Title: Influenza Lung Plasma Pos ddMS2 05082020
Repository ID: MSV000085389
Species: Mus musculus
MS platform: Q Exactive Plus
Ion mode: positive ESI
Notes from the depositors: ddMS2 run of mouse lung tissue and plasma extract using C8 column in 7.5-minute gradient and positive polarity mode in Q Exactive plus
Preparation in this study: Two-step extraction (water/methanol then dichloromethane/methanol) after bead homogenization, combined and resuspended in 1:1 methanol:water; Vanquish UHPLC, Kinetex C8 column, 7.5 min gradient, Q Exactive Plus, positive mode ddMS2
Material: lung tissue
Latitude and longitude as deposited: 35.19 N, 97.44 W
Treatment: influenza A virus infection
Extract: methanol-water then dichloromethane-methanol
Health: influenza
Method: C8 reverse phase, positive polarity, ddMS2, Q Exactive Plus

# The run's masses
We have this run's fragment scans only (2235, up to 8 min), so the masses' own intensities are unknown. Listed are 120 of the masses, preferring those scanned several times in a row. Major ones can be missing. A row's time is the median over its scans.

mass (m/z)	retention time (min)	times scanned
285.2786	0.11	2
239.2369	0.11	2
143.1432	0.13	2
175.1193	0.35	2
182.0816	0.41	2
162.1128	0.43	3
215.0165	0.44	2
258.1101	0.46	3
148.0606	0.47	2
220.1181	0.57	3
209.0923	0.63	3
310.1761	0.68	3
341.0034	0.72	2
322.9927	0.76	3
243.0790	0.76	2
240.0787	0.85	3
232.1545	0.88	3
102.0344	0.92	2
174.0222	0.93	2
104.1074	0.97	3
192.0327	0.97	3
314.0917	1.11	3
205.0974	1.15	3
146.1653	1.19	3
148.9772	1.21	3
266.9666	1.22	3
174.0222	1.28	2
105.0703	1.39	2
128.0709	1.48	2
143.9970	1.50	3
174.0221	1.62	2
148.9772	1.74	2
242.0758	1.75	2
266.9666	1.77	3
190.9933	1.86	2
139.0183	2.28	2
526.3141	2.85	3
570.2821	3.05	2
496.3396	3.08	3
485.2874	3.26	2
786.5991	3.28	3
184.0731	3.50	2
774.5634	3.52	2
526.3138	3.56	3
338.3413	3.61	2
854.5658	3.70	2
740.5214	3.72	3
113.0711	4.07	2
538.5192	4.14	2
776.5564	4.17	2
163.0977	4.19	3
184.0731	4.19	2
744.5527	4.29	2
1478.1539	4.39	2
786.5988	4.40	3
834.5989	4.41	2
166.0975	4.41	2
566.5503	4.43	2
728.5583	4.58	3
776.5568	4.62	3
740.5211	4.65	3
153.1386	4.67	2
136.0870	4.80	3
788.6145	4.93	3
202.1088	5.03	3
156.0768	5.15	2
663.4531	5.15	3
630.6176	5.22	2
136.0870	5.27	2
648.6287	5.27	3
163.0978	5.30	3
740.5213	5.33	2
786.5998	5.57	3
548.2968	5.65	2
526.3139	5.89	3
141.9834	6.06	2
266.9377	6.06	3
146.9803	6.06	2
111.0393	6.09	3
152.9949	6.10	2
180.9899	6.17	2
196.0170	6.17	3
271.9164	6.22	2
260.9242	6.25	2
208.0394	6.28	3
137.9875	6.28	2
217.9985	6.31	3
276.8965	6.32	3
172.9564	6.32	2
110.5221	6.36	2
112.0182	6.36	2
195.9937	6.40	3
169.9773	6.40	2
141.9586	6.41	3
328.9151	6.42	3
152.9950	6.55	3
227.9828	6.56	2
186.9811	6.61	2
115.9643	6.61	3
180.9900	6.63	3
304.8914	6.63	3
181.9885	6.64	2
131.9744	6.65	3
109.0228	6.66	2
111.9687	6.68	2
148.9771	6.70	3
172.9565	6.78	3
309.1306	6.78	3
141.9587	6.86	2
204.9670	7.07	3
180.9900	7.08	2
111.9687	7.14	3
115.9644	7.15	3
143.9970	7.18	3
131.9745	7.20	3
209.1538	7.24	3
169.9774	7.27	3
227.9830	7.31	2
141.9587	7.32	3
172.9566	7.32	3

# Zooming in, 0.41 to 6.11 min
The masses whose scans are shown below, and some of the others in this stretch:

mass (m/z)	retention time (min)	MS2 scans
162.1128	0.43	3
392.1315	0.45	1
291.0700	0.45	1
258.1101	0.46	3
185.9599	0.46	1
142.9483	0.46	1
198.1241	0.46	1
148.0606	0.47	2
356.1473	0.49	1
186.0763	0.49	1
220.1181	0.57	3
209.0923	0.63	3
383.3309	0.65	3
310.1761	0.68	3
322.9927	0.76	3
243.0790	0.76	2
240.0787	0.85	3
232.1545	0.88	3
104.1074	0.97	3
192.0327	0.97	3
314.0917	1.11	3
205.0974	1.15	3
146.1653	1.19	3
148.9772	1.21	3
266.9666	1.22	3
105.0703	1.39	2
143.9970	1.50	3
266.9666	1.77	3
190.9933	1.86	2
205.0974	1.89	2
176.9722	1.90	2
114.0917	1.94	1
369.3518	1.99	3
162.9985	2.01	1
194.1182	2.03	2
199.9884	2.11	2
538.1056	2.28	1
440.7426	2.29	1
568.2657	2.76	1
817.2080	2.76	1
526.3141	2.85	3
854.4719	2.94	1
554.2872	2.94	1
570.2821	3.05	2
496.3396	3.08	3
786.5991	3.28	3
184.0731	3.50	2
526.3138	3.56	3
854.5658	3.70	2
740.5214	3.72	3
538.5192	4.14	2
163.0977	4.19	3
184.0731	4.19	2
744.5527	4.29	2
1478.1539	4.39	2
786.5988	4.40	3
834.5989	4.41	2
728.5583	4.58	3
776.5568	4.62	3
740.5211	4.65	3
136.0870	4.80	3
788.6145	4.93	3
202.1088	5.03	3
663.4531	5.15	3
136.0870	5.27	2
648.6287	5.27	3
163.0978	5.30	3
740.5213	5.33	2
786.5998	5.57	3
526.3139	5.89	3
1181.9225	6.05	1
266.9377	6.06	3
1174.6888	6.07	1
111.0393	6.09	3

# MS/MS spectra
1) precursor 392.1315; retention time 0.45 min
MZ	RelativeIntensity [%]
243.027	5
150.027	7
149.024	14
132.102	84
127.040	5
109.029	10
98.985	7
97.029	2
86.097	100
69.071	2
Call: Small ions: 109.029 C6H5O2+, 86.097 C5H12N+. Often a marker: 86.097 (leucine or isoleucine immonium); isomers are possible. Candidate ion formulas, none certain: C17H23NNaO8+, score 0.18.

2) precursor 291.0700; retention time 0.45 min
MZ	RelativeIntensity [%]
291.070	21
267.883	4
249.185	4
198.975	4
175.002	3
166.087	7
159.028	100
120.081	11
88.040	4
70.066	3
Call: Likely Inosine, O=c1nc[nH]c2c1ncn2C1OC(CO)C(O)C1O (C10H12N4O5, [M+Na]+). Class: Purine nucleosides.
Ranked candidates for C10H12N4O5 [M+Na]+: Inosine, O=c1nc[nH]c2c1ncn2C1OC(CO)C(O)C1O 83%; other 17%
Peaks: 291.070 precursor; 166.087 C9H12NO2+; 159.028 C5H4N4NaO+; 120.081 C8H10N+; 88.040 C3H6NO2+

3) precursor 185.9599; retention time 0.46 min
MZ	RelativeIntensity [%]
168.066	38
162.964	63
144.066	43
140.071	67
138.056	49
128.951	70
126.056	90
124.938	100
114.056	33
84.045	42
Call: Unassigned.

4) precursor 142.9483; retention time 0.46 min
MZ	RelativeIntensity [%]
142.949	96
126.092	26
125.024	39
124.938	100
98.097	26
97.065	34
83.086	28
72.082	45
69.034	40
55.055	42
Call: Mass differences fit H2O to 124.938.

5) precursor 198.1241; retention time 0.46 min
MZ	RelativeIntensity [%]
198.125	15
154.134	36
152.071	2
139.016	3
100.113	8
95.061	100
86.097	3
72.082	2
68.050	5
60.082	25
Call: Likely Hercynine, C[N+](C)(C)C(Cc1cnc[nH]1)C(=O)[O-] (C9H15N3O2, [M+H]+). Class: Carboxylic acids and derivatives.
Ranked candidates for C9H15N3O2 [M+H]+: Hercynine, C[N+](C)(C)C(Cc1cnc[nH]1)C(=O)[O-] 70%; other 30%
Peaks: 198.125 precursor; 154.134 C8H16N3+ (loss of CO2); 100.113 C6H14N+ (loss of C3H2N2O2); 95.061 C5H7N2+; 68.050 C4H6N+; 60.082 C3H10N+ protonated trimethylamine

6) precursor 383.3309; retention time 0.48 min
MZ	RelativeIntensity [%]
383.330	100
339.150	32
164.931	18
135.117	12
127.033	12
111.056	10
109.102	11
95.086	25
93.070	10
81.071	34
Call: Small ions: 111.056 C5H7N2O+, 109.102 C8H13+, 95.086 C7H11+, 93.070 C7H9+, 81.071 C6H9+.

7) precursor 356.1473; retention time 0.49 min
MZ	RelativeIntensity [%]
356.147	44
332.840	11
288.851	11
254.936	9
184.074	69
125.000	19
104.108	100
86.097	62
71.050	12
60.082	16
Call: Tentatively the lipid LPC 5:1;O (C13H26NO8P, [M+H]+).
Peaks: 356.147 precursor; 184.074 C5H15NO4P+; 125.000 C2H6O4P+; 104.108 C5H14NO+; 86.097 C5H12N+; 71.050 C4H7O+; 60.082 C3H10N+

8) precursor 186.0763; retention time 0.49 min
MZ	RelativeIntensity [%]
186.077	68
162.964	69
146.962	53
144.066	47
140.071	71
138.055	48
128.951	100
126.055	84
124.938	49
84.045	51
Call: Best ion formula, uncertain: C8H12NO4+.
Peaks: 186.077 precursor; 144.066 C6H10NO3+ (loss of C2H2O); 140.071 C7H10NO2+ (loss of CH2O2); 138.055 C7H8NO2+ (loss of CH4O2); 126.055 C6H8NO2+ (loss of C2H4O2); 84.045 C4H6NO+

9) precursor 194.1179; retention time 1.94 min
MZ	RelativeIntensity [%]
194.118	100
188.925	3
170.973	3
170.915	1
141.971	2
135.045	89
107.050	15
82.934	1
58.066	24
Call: Likely formula C11H16NO2 ([M]+, ion C11H16NO2+).
Ranked candidates for C11H16NO2 [M]+: (4-carboxyphenyl)methyl-trimethylazanium, C[N+](C)(C)Cc1ccc(C(=O)O)cc1 57%; (3-carboxyphenyl)methyl-trimethylazanium, C[N+](C)(C)Cc1cccc(C(=O)O)c1 6%; other 37%
Peaks: 194.118 precursor; 135.045 C8H7O2+ (loss of C3H9N); 107.050 C7H7O+ (loss of C4H9NO); 58.066 C3H8N+

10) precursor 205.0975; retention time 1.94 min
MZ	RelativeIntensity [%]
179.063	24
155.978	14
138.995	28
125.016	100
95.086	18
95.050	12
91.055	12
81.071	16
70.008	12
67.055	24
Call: Composition C11H13N2O2+; not identified further. A better scan would help confirm this. Some main peaks are unassigned, so the spectrum may be mixed.

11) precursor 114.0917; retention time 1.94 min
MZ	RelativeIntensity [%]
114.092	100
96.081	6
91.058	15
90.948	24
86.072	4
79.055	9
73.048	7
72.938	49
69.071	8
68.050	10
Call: Likely formula C6H11NO ([M+H]+, ion C6H12NO+).

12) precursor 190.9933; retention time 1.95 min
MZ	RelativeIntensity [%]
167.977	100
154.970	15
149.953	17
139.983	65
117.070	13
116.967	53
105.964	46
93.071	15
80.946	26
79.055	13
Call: Likely inorganic or metal-containing ion. A better scan would help confirm this.

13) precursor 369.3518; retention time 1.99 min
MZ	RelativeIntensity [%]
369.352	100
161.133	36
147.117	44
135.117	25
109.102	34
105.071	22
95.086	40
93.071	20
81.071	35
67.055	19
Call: Small ions: 161.133 C12H17+, 147.117 C11H15+, 135.117 C10H15+, 109.102 C8H13+, 105.071 C8H9+, 95.086 C7H11+, 93.071 C7H9+, 81.071 C6H9+, 67.055 C5H7+.

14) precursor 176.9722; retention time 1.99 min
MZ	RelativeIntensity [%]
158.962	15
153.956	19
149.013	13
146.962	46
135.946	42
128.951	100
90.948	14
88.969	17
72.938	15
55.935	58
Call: Likely inorganic or metal-containing ion.

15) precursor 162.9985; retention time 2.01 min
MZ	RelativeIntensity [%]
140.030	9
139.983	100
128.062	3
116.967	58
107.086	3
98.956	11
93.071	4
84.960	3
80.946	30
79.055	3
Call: Likely inorganic or metal-containing ion. A better scan would help confirm this.

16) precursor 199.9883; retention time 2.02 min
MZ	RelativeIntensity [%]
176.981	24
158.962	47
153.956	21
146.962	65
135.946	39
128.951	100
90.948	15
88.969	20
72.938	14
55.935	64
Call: Likely inorganic or metal-containing ion.

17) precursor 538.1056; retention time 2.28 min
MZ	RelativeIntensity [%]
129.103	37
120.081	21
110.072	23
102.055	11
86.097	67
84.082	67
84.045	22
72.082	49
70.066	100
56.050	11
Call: Small ions: 120.081 C8H10N+, 110.072 C5H8N3+, 102.055 C4H8NO2+, 86.097 C5H12N+, 84.082 C5H10N+, 84.045 C4H6NO+, 72.082 C4H10N+, 70.066 C4H8N+, 56.050 C3H6N+. Often a marker: 120.081 (phenylalanine immonium), 110.072 (histidine immonium), 84.082 (lysine or pipecolate immonium); isomers are possible.

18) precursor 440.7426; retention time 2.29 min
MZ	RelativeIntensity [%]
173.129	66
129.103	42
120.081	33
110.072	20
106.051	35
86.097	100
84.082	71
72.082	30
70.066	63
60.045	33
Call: Small ions: 120.081 C8H10N+, 110.072 C5H8N3+, 106.051 C3H8NO3+, 86.097 C5H12N+, 84.082 C5H10N+, 72.082 C4H10N+, 70.066 C4H8N+, 60.045 C2H6NO+. Often a marker: 120.081 (phenylalanine immonium), 110.072 (histidine immonium), 84.082 (lysine or pipecolate immonium); isomers are possible.

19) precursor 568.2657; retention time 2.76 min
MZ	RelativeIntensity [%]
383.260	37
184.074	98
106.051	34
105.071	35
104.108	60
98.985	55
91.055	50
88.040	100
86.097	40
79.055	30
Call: Best ion formula, uncertain: C28H43NO9P+.
Peaks: 383.260 C25H35O3+; 184.074 C5H15NO4P+; 106.051 C3H8NO3+; 105.071 C8H9+; 104.108 C5H14NO+; 98.985 H4O4P+; 91.055 C7H7+; 88.040 C3H6NO2+; 86.097 C5H12N+; 79.055 C6H7+

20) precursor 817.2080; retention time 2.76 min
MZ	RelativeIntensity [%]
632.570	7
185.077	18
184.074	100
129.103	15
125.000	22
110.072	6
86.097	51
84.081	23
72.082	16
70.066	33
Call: Small ions: 110.072 C5H8N3+, 86.097 C5H12N+, 84.081 C5H10N+, 72.082 C4H10N+, 70.066 C4H8N+. Often a marker: 84.081 (lysine or pipecolate immonium), 70.066 (proline immonium); isomers are possible.

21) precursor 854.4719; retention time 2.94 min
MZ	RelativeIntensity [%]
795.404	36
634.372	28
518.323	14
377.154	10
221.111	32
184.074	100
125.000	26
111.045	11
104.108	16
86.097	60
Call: Mass differences fit C3H9N to 795.404. Small ions: 111.045 C6H7O2+, 104.108 C5H14NO+, 86.097 C5H12N+. Often a marker: 104.108 (choline); isomers are possible.

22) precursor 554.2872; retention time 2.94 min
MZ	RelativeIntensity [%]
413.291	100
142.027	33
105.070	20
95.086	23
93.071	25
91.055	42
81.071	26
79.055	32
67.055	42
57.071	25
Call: Best ion formula, uncertain: C28H45NO8P+. Another ion of the same compound would help confirm this.
Peaks: 142.027 C2H9NO4P+; 105.070 C8H9+; 95.086 C7H11+; 93.071 C7H9+; 91.055 C7H7+; 81.071 C6H9+; 79.055 C6H7+; 67.055 C5H7+; 57.071 C4H9+

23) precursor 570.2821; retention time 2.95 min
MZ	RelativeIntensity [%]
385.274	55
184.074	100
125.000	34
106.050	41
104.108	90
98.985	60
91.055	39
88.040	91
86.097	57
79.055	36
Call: Tentatively the lipid LPS 22:6 (C28H44NO9P, [M+H]+).
Peaks: 184.074 C5H15NO4P+; 125.000 C2H6O4P+; 106.050 C3H8NO3+; 104.108 C5H14NO+; 98.985 H4O4P+; 91.055 C7H7+; 88.040 C3H6NO2+; 86.097 C5H12N+; 79.055 C6H7+

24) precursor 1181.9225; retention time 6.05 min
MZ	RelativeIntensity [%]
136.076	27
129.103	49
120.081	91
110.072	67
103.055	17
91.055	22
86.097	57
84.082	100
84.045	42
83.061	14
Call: Small ions: 120.081 C8H10N+, 110.072 C5H8N3+, 103.055 C8H7+, 91.055 C7H7+, 86.097 C5H12N+, 84.082 C5H10N+, 84.045 C4H6NO+, 83.061 C4H7N2+. Often a marker: 120.081 (phenylalanine immonium), 110.072 (histidine immonium), 91.055 (benzyl or tropylium); isomers are possible.

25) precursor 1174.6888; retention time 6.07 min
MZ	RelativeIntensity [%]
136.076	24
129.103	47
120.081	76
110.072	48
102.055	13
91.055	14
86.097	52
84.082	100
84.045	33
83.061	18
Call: Small ions: 129.103 C6H13N2O+, 120.081 C8H10N+, 110.072 C5H8N3+, 102.055 C4H8NO2+, 91.055 C7H7+, 86.097 C5H12N+, 84.082 C5H10N+, 84.045 C4H6NO+, 83.061 C4H7N2+. Often a marker: 120.081 (phenylalanine immonium), 110.072 (histidine immonium), 86.097 (leucine or isoleucine immonium); isomers are possible.

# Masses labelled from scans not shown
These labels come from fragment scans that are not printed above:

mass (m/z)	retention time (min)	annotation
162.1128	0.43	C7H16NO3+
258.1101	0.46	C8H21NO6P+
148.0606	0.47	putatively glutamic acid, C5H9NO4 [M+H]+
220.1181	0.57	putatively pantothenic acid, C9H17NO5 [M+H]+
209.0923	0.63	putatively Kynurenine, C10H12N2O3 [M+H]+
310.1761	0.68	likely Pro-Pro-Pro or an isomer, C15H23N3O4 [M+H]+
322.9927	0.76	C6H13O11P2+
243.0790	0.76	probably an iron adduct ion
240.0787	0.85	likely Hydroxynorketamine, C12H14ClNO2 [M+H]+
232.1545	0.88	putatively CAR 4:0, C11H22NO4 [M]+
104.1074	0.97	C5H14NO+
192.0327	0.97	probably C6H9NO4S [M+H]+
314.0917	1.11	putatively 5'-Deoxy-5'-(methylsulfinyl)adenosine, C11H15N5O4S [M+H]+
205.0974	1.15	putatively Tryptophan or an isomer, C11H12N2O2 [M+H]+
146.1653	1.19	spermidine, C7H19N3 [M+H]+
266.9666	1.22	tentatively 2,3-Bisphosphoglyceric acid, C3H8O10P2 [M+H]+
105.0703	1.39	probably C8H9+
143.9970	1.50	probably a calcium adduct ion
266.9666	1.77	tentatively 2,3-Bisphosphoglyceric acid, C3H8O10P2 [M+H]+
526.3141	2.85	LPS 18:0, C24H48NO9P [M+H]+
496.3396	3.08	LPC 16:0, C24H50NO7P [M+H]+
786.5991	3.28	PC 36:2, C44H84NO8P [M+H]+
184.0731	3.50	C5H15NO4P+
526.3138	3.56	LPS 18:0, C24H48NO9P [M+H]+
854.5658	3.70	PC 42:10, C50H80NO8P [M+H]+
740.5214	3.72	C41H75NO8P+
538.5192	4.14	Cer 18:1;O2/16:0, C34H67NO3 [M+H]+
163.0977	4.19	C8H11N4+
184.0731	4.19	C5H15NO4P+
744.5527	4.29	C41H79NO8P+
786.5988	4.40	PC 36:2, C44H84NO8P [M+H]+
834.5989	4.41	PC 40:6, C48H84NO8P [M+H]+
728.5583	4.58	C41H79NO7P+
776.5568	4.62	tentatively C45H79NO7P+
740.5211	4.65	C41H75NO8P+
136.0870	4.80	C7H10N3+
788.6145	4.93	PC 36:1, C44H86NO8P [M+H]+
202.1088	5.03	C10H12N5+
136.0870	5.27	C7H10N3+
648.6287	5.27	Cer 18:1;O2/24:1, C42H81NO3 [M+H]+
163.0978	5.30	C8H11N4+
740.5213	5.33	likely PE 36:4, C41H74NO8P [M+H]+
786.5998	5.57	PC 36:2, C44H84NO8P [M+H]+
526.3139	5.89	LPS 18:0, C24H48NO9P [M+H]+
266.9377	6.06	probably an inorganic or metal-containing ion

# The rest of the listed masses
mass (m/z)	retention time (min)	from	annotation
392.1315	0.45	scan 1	no label
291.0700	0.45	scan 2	likely Inosine, C10H12N4O5 [M+Na]+
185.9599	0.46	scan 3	no label
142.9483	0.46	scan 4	no label
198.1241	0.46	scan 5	likely Hercynine, C9H15N3O2 [M+H]+
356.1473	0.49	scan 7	tentatively LPC 5:1;O, C13H26NO8P [M+H]+
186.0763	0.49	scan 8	tentatively C8H12NO4+
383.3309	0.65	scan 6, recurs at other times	no label (perhaps background, or a peak's tail)
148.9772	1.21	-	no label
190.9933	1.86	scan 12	probably an inorganic or metal-containing ion
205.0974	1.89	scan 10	probably C11H13N2O2+ (the spectrum may be mixed)
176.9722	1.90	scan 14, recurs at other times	probably an inorganic or metal-containing ion (perhaps background, or a peak's tail)
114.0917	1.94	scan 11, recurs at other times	probably C6H11NO [M+H]+ (perhaps background, or a peak's tail)
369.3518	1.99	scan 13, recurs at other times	no label (perhaps background, or a peak's tail)
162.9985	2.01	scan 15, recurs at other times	probably an inorganic or metal-containing ion (perhaps background, or a peak's tail)
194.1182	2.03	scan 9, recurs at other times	probably C11H16NO2 [M]+ (perhaps background, or a peak's tail)
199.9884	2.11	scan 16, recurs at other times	probably an inorganic or metal-containing ion (perhaps background, or a peak's tail)
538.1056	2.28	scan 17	no label
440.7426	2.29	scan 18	no label
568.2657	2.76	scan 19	tentatively C28H43NO9P+
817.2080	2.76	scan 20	no label
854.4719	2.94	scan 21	no label
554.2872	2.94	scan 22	tentatively C28H45NO8P+
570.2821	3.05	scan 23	tentatively LPS 22:6, C28H44NO9P [M+H]+
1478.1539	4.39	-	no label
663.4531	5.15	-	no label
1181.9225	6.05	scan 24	no label
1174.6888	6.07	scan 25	no label
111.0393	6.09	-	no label